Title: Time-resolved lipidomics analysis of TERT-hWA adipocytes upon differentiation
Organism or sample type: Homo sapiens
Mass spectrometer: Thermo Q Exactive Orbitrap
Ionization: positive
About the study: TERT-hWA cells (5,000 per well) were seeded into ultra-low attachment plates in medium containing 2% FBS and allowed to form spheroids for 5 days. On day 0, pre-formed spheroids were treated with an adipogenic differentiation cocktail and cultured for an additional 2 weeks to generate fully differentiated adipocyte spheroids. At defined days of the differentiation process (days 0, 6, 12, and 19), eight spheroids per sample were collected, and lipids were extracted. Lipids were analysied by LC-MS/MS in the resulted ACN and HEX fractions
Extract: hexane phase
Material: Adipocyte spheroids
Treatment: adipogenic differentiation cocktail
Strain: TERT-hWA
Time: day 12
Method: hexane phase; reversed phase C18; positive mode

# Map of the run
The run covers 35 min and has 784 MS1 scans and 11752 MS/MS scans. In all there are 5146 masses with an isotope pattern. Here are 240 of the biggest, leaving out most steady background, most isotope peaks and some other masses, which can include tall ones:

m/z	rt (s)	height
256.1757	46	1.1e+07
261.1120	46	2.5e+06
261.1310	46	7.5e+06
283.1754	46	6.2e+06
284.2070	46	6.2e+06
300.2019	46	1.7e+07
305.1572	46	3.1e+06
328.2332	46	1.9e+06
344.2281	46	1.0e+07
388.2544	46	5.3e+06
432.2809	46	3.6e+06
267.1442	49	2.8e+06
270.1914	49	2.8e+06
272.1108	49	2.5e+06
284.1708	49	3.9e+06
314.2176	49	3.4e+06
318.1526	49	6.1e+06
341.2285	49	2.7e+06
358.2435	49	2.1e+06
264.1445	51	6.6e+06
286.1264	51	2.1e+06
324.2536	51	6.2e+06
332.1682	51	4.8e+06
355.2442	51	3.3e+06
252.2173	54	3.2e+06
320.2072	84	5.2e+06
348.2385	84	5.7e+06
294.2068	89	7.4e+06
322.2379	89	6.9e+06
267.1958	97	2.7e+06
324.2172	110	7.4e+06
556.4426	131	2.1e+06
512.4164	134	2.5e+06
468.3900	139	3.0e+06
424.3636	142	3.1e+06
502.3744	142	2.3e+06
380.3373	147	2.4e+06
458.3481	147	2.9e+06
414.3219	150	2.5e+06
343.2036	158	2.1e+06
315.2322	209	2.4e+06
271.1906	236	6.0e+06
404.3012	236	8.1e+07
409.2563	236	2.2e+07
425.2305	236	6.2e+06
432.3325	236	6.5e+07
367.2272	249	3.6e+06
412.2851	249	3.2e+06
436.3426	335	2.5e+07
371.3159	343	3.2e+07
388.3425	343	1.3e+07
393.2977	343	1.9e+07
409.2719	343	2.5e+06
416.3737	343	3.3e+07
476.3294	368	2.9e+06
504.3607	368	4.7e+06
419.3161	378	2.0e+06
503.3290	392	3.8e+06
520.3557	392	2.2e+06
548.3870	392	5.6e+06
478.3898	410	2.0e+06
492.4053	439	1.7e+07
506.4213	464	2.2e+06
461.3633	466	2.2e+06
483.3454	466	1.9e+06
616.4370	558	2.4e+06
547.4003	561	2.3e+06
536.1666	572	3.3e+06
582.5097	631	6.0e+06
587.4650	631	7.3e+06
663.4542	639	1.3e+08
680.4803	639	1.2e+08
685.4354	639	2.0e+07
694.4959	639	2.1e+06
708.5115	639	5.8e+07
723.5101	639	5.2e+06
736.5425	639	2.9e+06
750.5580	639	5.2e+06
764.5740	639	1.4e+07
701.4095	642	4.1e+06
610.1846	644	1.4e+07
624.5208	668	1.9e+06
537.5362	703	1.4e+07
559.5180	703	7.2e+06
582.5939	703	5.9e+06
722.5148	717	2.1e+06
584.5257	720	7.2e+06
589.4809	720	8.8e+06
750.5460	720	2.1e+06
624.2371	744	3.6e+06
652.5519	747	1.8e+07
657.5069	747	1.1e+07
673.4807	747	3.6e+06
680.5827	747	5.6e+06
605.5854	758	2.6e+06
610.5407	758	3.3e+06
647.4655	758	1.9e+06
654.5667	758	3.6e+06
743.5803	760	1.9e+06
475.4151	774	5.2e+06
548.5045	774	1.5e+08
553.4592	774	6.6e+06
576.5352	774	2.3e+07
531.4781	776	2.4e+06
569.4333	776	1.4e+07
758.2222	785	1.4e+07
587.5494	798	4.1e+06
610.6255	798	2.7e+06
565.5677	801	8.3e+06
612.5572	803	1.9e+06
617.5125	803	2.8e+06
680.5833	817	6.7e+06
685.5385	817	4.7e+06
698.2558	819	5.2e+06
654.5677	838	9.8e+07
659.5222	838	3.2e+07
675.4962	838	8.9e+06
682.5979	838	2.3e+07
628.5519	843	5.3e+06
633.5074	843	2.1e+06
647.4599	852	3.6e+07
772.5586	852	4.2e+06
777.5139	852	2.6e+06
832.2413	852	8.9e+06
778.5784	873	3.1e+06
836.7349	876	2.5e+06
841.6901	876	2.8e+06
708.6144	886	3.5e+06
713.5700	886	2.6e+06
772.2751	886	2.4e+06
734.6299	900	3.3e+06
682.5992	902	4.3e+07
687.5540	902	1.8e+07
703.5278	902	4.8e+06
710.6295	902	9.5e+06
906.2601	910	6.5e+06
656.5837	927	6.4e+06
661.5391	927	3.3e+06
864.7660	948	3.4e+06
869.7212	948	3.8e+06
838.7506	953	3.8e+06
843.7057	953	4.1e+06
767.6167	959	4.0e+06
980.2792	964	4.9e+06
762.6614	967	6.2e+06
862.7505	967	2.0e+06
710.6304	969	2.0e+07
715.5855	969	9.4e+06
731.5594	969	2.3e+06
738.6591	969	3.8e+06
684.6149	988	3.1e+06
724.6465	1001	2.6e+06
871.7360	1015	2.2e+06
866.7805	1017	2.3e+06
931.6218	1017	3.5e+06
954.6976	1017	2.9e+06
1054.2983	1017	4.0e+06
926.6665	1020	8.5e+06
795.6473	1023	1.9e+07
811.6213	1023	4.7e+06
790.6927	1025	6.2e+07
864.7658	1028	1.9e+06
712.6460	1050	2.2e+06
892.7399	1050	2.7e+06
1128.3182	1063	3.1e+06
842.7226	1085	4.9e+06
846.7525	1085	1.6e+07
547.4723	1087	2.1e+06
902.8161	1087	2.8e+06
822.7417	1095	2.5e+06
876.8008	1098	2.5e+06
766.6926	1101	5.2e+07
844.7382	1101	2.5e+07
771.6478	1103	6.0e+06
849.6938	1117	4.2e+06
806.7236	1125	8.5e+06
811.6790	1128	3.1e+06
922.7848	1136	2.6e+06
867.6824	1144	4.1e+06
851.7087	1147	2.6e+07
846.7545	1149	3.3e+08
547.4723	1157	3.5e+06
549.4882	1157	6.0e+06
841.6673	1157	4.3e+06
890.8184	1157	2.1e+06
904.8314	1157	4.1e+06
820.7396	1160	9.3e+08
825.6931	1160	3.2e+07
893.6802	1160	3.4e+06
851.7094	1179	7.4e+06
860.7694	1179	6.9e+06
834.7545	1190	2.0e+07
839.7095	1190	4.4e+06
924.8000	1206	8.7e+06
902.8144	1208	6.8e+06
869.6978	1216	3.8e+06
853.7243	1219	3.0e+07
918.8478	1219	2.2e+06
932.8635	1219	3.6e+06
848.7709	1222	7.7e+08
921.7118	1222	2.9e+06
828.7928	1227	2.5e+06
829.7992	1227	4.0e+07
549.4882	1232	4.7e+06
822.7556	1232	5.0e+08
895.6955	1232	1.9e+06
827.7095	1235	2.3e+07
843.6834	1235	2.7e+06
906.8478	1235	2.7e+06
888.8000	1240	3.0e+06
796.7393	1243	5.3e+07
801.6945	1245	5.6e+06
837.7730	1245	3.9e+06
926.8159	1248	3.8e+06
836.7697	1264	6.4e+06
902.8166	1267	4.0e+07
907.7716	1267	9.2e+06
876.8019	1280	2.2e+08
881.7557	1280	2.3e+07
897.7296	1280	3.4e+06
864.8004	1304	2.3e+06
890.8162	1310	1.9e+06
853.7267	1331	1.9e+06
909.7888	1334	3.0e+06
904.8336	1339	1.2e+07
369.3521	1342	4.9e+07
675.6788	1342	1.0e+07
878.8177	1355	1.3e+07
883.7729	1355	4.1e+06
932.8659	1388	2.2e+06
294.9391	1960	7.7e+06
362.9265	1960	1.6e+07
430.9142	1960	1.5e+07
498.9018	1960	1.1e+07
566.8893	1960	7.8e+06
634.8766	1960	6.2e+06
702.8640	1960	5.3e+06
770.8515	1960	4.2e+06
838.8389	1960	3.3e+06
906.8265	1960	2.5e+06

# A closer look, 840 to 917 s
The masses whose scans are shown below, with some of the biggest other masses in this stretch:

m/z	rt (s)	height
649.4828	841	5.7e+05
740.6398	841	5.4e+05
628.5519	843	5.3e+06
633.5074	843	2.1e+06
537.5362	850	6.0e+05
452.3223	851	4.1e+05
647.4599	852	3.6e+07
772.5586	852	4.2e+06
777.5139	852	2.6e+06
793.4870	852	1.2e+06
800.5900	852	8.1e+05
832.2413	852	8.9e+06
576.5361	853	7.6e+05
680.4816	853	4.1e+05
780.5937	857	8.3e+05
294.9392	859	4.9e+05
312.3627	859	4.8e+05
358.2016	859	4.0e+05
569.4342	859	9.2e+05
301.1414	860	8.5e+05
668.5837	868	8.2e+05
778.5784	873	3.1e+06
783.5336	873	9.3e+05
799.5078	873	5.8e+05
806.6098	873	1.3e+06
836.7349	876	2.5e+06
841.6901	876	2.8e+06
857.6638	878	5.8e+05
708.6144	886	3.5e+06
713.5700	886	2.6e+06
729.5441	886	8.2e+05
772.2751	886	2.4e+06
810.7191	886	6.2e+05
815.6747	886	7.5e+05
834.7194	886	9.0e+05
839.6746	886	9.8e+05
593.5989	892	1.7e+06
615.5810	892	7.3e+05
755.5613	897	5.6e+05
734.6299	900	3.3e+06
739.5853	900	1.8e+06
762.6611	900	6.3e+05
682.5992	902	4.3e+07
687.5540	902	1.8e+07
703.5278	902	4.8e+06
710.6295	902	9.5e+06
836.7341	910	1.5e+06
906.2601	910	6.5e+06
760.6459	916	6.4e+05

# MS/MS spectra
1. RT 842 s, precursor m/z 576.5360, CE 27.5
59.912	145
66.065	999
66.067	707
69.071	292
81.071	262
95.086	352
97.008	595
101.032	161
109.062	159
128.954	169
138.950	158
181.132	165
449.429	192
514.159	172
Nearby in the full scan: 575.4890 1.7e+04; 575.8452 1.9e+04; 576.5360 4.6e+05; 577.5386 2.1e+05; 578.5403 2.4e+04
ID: By mass alone: 95.086 C7H11+, 81.071 C6H9+, 69.071 C5H9+.

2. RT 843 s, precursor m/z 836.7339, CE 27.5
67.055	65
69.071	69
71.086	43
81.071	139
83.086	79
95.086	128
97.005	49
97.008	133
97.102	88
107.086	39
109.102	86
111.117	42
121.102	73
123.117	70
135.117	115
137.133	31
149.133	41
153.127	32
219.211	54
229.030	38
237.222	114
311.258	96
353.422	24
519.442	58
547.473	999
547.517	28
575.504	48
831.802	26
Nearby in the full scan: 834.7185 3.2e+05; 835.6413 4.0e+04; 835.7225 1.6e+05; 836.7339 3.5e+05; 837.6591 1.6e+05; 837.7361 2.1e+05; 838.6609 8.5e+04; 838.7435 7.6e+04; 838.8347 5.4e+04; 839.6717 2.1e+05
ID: Ion C51H98NO7+, likely [M+NH4]+ of C51H94O7; structure open. Class: Glycerolipids.
Peak formulas, by exact mass:
67.055 = C5H7+
69.071 = C5H9+
71.086 = C5H11+
81.071 = C6H9+
83.086 = C6H11+
95.086 = C7H11+
97.102 = C7H13+
109.102 = C8H13+
111.117 = C8H15+
121.102 = C9H13+
123.117 = C9H15+
135.117 = C10H15+
149.133 = C11H17+
219.211 = C16H27+
237.222 = C16H29O+
519.442 = C33H59O4+
547.473 = C35H63O4+
575.504 = C37H67O4+

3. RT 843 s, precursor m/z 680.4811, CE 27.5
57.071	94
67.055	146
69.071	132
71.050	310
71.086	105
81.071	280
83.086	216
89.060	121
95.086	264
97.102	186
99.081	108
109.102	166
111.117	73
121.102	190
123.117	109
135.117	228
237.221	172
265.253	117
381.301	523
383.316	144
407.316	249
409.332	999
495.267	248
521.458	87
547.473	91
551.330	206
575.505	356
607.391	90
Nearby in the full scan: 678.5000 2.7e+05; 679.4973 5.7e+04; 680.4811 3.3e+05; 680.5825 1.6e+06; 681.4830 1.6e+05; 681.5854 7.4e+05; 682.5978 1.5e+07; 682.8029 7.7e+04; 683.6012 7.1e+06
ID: The ion is C42H67NO4P+. This ion alone may not settle the call. The spectrum may be mixed.
Peak formulas, by exact mass:
57.071 = C4H9+
67.055 = C5H7+
69.071 = C5H9+
71.050 = C4H7O+
71.086 = C5H11+
81.071 = C6H9+
83.086 = C6H11+
95.086 = C7H11+
97.102 = C7H13+
99.081 = C6H11O+
109.102 = C8H13+
111.117 = C8H15+
121.102 = C9H13+
123.117 = C9H15+
135.117 = C10H15+
237.221 = C16H29O+
265.253 = C18H33O+
495.267 = C30H40O4P+ loss of C12H27N
551.330 = C34H48O4P+ loss of C8H19N

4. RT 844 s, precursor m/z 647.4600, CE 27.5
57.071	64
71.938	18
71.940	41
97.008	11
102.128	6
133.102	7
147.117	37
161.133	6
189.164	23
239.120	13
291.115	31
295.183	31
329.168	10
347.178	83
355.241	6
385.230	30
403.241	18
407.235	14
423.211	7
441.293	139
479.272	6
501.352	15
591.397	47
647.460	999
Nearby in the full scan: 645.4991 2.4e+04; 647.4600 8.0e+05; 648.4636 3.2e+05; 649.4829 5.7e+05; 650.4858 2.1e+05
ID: [M+H]+ of C42H63O3P; best candidate, uncertain: Irgafos 168, CC(C)(C)c1ccc(OP(Oc2ccc(C(C)(C)C)cc2C(C)(C)C)Oc2ccc(C(C)(C)C)cc2C(C)(C)C)c(C(C)(C)C)c1. Class: Benzene and substituted derivatives.
Peak formulas, by exact mass:
57.071 = C4H9+
133.102 = C10H13+
147.117 = C11H15+
161.133 = C12H17+
189.164 = C14H21+
291.115 = C16H20O3P+
347.178 = C20H28O3P+
355.241 = C20H36O3P+
403.241 = C24H36O3P+
423.211 = C26H32O3P+
479.272 = C30H40O3P+ loss of C12H24
501.352 = C31H50O3P+ loss of C11H14
591.397 = C38H56O3P+ loss of C4H8
647.460 = C42H64O3P+ (precursor)
Chance of each structure for C42H63O3P [M+H]+:
Irgafos 168, CC(C)(C)c1ccc(OP(Oc2ccc(C(C)(C)C)cc2C(C)(C)C)Oc2ccc(C(C)(C)C)cc2C(C)(C)C)c(C(C)(C)C)c1 (61%)
tris(3,5-ditert-butylphenyl) phosphite, CC(C)(C)c1cc(OP(Oc2cc(C(C)(C)C)cc(C(C)(C)C)c2)Oc2cc(C(C)(C)C)cc(C(C)(C)C)c2)cc(C(C)(C)C)c1 (7%)
not listed (32%)

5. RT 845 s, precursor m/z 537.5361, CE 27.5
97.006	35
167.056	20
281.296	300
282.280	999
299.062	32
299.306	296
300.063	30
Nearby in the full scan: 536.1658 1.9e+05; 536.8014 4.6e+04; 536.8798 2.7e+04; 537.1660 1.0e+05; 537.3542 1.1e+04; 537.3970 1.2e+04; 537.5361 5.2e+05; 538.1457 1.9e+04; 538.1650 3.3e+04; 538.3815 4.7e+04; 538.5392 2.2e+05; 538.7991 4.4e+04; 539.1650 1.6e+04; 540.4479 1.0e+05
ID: Likely N-[2-(hexadecanoylamino)ethyl]hexadecanamide, CCCCCCCCCCCCCCCC(=O)NCCNC(=O)CCCCCCCCCCCCCCC or a close isomer (C34H68N2O2, [M+H]+). Class: Fatty Acyls.
Peak formulas, by exact mass:
281.296 = C18H37N2+
282.280 = C18H36NO+
299.306 = C18H39N2O+

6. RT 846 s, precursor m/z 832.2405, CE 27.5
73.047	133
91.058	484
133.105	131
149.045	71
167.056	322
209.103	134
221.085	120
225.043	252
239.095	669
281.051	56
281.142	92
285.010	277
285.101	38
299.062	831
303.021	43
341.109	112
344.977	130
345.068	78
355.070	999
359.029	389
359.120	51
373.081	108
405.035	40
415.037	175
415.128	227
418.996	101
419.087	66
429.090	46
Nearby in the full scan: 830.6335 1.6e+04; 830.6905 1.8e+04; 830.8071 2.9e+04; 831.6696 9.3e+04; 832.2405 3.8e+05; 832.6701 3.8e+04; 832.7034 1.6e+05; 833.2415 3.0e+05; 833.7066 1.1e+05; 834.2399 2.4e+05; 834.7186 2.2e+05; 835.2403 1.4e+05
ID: Likely siloxane background ion.

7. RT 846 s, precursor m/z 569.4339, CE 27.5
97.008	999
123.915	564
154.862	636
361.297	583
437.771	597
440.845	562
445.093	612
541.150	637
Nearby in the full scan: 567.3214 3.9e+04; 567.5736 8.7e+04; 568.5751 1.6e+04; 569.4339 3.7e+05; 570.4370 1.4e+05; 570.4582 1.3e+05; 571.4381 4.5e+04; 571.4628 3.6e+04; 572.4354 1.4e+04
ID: The ion is C35H62KO3+. This ion alone may not settle the call. Some main peaks are unassigned, so the spectrum may be mixed.

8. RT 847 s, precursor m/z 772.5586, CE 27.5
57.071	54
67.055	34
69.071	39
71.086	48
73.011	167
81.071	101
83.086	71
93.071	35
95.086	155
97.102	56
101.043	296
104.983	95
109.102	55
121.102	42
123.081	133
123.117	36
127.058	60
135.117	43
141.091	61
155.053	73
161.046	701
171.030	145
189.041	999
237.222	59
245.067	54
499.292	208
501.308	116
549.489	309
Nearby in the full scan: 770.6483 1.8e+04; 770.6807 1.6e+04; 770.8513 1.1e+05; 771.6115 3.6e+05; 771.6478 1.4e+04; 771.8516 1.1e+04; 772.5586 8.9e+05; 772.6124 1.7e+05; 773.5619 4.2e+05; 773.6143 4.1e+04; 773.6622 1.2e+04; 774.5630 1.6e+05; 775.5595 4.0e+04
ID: By mass alone: 171.030 C7H7O5+, 141.091 C8H13O2+, 123.081 C8H11O+, 109.102 C8H13+, 97.102 C7H13+, 95.086 C7H11+, 83.086 C6H11+, 81.071 C6H9+, 57.071 C4H9+.

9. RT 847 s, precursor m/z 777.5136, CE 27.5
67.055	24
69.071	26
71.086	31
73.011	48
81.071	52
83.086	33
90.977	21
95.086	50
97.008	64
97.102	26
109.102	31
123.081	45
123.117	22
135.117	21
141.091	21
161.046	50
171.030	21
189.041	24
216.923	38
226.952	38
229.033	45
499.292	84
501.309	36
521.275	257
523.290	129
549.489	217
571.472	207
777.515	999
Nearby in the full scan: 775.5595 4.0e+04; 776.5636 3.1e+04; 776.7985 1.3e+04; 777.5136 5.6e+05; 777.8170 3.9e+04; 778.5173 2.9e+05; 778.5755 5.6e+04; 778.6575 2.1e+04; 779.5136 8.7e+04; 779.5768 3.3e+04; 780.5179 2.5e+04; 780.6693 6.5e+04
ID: By mass alone: 171.030 C7H7O5+, 161.046 C6H9O5+, 141.091 C8H13O2+, 135.117 C10H15+, 123.117 C9H15+, 123.081 C8H11O+, 109.102 C8H13+, 97.102 C7H13+, 95.086 C7H11+, 83.086 C6H11+, 81.071 C6H9+, 71.086 C5H11+, 69.071 C5H9+, 67.055 C5H7+.

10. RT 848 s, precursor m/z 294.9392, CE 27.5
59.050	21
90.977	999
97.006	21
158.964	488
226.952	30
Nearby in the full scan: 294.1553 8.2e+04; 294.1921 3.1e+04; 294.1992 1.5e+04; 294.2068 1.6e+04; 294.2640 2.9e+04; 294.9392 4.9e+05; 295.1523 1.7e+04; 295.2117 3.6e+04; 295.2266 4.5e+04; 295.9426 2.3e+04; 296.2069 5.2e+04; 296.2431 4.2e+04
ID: Likely salt cluster ion.

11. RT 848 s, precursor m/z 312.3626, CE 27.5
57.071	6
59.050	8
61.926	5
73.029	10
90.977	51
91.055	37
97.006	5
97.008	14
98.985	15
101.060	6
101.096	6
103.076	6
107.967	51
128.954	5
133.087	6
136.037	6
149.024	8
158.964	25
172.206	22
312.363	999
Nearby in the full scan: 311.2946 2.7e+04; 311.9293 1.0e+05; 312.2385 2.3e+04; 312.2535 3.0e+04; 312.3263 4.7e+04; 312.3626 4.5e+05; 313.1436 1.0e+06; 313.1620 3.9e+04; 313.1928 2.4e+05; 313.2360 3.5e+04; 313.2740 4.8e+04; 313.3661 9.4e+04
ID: Ion formula probably C21H46N+. This spectrum alone may not be enough to confirm it.

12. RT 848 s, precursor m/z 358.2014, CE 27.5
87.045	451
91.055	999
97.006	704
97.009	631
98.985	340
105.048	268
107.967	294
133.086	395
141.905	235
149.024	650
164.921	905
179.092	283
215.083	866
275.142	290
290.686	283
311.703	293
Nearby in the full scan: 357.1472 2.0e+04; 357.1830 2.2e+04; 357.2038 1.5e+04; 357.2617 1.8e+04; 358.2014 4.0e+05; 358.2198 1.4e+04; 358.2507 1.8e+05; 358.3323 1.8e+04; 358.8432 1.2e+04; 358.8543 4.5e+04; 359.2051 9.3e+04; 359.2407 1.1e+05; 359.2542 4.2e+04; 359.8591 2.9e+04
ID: Ion formula probably C21H28NO4+. A better scan would help confirm this. Some main peaks are unassigned, so the spectrum may be mixed.

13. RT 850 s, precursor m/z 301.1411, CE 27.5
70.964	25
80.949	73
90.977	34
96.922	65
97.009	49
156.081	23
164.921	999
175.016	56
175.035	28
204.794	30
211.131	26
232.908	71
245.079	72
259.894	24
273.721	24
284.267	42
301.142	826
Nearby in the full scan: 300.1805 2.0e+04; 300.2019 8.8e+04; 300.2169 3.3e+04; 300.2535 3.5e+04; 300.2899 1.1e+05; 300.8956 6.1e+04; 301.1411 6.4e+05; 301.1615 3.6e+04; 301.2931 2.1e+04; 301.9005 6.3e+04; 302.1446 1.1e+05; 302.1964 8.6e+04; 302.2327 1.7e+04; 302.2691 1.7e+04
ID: The ion is C16H22NaO4+. This ion alone may not settle the call.

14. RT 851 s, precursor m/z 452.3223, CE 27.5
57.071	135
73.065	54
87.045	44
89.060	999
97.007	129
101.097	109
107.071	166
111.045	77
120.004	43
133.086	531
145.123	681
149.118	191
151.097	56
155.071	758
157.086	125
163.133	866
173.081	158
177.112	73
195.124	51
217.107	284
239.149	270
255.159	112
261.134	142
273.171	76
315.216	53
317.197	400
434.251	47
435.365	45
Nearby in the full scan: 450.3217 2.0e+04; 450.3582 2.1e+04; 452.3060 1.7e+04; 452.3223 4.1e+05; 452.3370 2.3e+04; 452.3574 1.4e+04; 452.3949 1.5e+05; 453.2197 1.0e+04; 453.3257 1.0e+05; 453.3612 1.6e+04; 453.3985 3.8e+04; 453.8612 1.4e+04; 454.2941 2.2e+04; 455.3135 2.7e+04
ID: [M+NH4]+ of C22H42O8, probably Bis[2-(2-butoxyethoxy)ethyl] hexandioate, CCCCOCCOCCOC(=O)CCCCC(=O)OCCOCCOCCCC.
Peak formulas, by exact mass:
57.071 = C4H9+
73.065 = C4H9O+
87.045 = C4H7O2+
89.060 = C4H9O2+
101.097 = C6H13O+
107.071 = C4H11O3+
111.045 = C6H7O2+
133.086 = C6H13O3+
145.123 = C8H17O2+
149.118 = C7H17O3+
151.097 = C6H15O4+
155.071 = C8H11O3+
157.086 = C8H13O3+
163.133 = C8H19O3+
173.081 = C8H13O4+
177.112 = C8H17O4+
195.124 = C8H19O5+
217.107 = C10H17O5+
239.149 = C10H23O6+
Chance of each structure for C22H42O8 [M+NH4]+:
Bis[2-(2-butoxyethoxy)ethyl] hexandioate, CCCCOCCOCCOC(=O)CCCCC(=O)OCCOCCOCCCC (72%)
not listed (28%)

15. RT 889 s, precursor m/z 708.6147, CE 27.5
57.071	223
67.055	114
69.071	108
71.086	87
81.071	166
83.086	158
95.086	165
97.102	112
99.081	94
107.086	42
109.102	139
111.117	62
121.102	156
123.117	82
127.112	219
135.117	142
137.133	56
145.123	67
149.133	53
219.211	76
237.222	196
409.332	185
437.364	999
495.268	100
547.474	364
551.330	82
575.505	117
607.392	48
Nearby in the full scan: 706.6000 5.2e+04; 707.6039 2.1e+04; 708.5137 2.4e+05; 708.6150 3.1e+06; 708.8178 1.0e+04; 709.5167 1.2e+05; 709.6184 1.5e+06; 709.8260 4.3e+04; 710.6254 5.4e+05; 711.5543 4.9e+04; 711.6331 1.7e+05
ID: Level 3: TG 40:2 | C43H78O6 | [M+NH4]+.
Peak formulas, by exact mass:
57.071 = C4H9+
67.055 = C5H7+
69.071 = C5H9+
71.086 = C5H11+
81.071 = C6H9+
83.086 = C6H11+
95.086 = C7H11+
97.102 = C7H13+
99.081 = C6H11O+
107.086 = C8H11+
109.102 = C8H13+
111.117 = C8H15+
121.102 = C9H13+
123.117 = C9H15+
127.112 = C8H15O+
135.117 = C10H15+
137.133 = C10H17+
145.123 = C8H17O2+
149.133 = C11H17+
219.211 = C16H27+
237.222 = C16H29O+
409.332 = C25H45O4+
437.364 = C27H49O4+
547.474 = C35H63O4+ loss of C8H19NO2
575.505 = C37H67O4+ loss of C6H15NO2

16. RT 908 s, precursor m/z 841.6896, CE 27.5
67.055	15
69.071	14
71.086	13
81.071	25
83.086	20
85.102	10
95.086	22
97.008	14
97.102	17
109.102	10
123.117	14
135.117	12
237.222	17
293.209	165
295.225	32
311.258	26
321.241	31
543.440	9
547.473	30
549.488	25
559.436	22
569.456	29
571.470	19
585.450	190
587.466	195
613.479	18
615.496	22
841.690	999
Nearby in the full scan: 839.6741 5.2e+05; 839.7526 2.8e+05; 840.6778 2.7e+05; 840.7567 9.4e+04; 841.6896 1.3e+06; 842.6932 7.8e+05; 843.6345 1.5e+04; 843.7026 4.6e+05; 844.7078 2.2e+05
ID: This mass peaks at the same time as that of scan 2, and the two masses fit one molecule, C51H94O7, as [M+NH4]+ there and [M+Na]+ here. The ion is then C51H94NaO7+.
Peak formulas, by exact mass:
67.055 = C5H7+
69.071 = C5H9+
71.086 = C5H11+
81.071 = C6H9+
83.086 = C6H11+
85.102 = C6H13+
95.086 = C7H11+
97.102 = C7H13+
109.102 = C8H13+
123.117 = C9H15+
135.117 = C10H15+
237.222 = C16H29O+
293.209 = C16H30NaO3+
295.225 = C16H32NaO3+
311.258 = C19H35O3+
321.241 = C18H34NaO3+
543.440 = C33H60NaO4+
549.488 = C33H66NaO4+
569.456 = C35H62NaO4+
585.450 = C35H62NaO5+
587.466 = C35H64NaO5+
841.690 = C51H94NaO7+ (precursor)

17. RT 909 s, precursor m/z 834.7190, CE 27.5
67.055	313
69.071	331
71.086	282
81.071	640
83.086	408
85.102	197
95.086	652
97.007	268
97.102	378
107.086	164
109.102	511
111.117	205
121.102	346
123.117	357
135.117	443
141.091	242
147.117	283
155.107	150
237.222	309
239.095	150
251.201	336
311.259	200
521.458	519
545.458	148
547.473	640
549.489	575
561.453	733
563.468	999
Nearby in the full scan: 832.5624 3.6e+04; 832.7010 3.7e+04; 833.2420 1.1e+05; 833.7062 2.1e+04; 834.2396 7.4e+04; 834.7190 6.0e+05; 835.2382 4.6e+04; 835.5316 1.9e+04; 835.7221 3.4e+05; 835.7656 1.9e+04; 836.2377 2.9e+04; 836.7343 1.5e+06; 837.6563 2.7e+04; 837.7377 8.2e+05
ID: Ion formula probably C51H96NO7+.
Peak formulas, by exact mass:
67.055 = C5H7+
69.071 = C5H9+
71.086 = C5H11+
81.071 = C6H9+
83.086 = C6H11+
85.102 = C6H13+
95.086 = C7H11+
97.102 = C7H13+
107.086 = C8H11+
109.102 = C8H13+
111.117 = C8H15+
121.102 = C9H13+
123.117 = C9H15+
135.117 = C10H15+
141.091 = C8H13O2+
147.117 = C11H15+
155.107 = C9H15O2+
237.222 = C16H29O+
239.095 = C15H13NO2+•
251.201 = C16H27O2+
311.259 = C19H35O3+
521.458 = C33H61O4+
545.458 = C35H61O4+
547.473 = C35H63O4+
549.489 = C35H65O4+
561.453 = C35H61O5+
563.468 = C35H63O5+

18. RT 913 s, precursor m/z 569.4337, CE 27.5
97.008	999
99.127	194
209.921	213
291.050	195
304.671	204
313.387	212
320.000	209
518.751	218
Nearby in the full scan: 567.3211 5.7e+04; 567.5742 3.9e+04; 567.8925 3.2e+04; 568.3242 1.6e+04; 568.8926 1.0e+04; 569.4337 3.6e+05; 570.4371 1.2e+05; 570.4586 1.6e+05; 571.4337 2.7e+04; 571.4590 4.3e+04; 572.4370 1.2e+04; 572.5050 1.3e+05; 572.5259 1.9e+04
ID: The ion is C35H62KO3+. This ion alone may not settle the call. Some main peaks are unassigned, so the spectrum may be mixed.

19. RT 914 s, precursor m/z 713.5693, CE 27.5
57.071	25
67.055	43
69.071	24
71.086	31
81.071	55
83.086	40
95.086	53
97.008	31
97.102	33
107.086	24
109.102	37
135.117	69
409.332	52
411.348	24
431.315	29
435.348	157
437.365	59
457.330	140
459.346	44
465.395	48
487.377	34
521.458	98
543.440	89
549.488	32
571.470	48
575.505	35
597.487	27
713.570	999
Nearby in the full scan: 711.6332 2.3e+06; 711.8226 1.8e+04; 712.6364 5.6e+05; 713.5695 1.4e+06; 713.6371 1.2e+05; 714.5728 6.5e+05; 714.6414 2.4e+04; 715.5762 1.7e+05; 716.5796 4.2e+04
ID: This mass peaks at the same time as that of scan 15, and the two masses fit one molecule, C43H78O6, as [M+NH4]+ there and [M+Na]+ here. That would make the ion C43H78NaO6+.
Peak formulas, by exact mass:
57.071 = C4H9+
67.055 = C5H7+
69.071 = C5H9+
71.086 = C5H11+
81.071 = C6H9+
83.086 = C6H11+
95.086 = C7H11+
97.102 = C7H13+
107.086 = C8H11+
109.102 = C8H13+
135.117 = C10H15+
409.332 = C23H46NaO4+
411.348 = C25H47O4+
431.315 = C25H44NaO4+
437.365 = C27H49O4+
457.330 = C27H46NaO4+
459.346 = C27H48NaO4+
487.377 = C29H52NaO4+
543.440 = C33H60NaO4+ loss of C10H18O2
597.487 = C37H66NaO4+ loss of C6H12O2
713.570 = C43H78NaO6+ (precursor)

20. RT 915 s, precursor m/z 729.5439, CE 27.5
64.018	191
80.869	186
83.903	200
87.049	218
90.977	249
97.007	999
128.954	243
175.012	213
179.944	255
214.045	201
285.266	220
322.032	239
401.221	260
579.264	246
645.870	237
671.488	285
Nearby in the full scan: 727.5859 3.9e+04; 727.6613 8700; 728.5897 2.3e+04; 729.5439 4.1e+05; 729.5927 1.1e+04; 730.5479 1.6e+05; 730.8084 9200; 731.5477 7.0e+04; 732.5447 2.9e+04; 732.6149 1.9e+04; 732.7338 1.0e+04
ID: This mass peaks at the same time as that of scan 15, and the two masses fit one molecule, C43H78O6, as [M+NH4]+ there and [M+K]+ here. So this ion is probably C43H78KO6+.

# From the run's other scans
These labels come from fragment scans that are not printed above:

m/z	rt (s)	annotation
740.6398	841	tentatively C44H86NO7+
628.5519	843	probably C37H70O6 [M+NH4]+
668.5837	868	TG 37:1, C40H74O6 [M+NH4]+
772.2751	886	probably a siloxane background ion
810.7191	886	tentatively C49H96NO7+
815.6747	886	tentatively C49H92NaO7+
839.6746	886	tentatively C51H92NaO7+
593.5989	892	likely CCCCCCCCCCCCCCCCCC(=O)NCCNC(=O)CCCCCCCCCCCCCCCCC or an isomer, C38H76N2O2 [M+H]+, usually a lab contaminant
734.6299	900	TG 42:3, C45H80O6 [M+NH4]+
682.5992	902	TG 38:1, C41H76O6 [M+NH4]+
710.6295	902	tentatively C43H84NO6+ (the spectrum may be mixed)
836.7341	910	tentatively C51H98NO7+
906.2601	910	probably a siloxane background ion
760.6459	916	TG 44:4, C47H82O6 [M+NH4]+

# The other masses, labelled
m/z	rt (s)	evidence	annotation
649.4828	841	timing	probably [M+K]+ of the molecule that gives 628.5519 (C37H70O6)
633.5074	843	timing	probably [M+Na]+ of the molecule that gives 628.5519 (C37H70O6)
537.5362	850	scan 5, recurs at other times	likely N-[2-(hexadecanoylamino)ethyl]hexadecanamide or an isomer, C34H68N2O2 [M+H]+, usually a lab contaminant (perhaps background, or a peak's tail)
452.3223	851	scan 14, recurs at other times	likely Bis[2-(2-butoxyethoxy)ethyl] hexandioate, C22H42O8 [M+NH4]+, usually a lab contaminant (perhaps background, or a peak's tail)
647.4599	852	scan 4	tentatively Irgafos 168, C42H63O3P [M+H]+, usually a lab contaminant
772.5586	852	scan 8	unknown
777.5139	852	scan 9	unknown
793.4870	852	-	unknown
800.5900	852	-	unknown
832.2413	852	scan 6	probably a siloxane background ion
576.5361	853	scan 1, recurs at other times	unknown (perhaps background, or a peak's tail)
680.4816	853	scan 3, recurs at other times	probably C42H67NO4P+ (the spectrum may be mixed) (perhaps background, or a peak's tail)
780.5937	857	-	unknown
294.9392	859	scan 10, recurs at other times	probably a salt cluster ion (perhaps background, or a peak's tail)
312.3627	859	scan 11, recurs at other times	tentatively C21H46N+ (perhaps background, or a peak's tail)
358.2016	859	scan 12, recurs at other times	tentatively C21H28NO4+ (the spectrum may be mixed) (perhaps background, or a peak's tail)
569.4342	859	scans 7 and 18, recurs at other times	probably C35H62KO3+ (the spectrum may be mixed) (perhaps background, or a peak's tail)
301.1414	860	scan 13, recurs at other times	probably C16H22NaO4+ (perhaps background, or a peak's tail)
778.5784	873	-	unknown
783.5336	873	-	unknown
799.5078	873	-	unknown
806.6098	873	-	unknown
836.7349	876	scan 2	probably C51H94O7 [M+NH4]+
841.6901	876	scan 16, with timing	probably [M+Na]+ of the molecule that gives 836.7349 (C51H94O7)
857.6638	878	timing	probably [M+K]+ of the molecule that gives 836.7349 (C51H94O7)
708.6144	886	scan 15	TG 40:2, C43H78O6 [M+NH4]+
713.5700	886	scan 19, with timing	probably [M+Na]+ of the molecule that gives 708.6144 (TG 40:2)
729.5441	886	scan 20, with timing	probably [M+K]+ of the molecule that gives 708.6144 (TG 40:2)
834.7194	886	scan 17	tentatively C51H96NO7+
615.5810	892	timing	probably [M+Na]+ of the molecule that gives 593.5989 (C38H76N2O2), usually a lab contaminant
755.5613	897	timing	probably [M+K]+ of the molecule that gives 734.6299 (TG 42:3)
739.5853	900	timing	probably [M+Na]+ of the molecule that gives 734.6299 (TG 42:3)
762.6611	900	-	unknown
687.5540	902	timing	probably [M+Na]+ of the molecule that gives 682.5992 (TG 38:1)
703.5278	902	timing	probably [M+K]+ of the molecule that gives 682.5992 (TG 38:1)

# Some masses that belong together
- At 843 s, 3 masses probably come from one molecule, C37H70O6: 628.5519 [M+NH4]+, 633.5074 [M+Na]+ and 649.4828 [M+K]+.
- At 876 s, 3 masses probably come from one molecule, C51H94O7: 836.7349 [M+NH4]+, 841.6901 [M+Na]+ and 857.6638 [M+K]+.
- At 886 s, 3 masses probably come from one molecule, TG 40:2 (C43H78O6): 708.6144 [M+NH4]+, 713.5700 [M+Na]+ and 729.5441 [M+K]+.
- At 892 s, 2 masses probably come from one molecule, likely CCCCCCCCCCCCCCCCCC(=O)NCCNC(=O)CCCCCCCCCCCCCCCCC or an isomer (C38H76N2O2), usually a lab contaminant: 593.5989 [M+H]+ and 615.5810 [M+Na]+.
- At 900 s, 3 masses probably come from one molecule, TG 42:3 (C45H80O6): 734.6299 [M+NH4]+, 739.5853 [M+Na]+ and 755.5613 [M+K]+.
- At 902 s, 3 masses probably come from one molecule, TG 38:1 (C41H76O6): 682.5992 [M+NH4]+, 687.5540 [M+Na]+ and 703.5278 [M+K]+.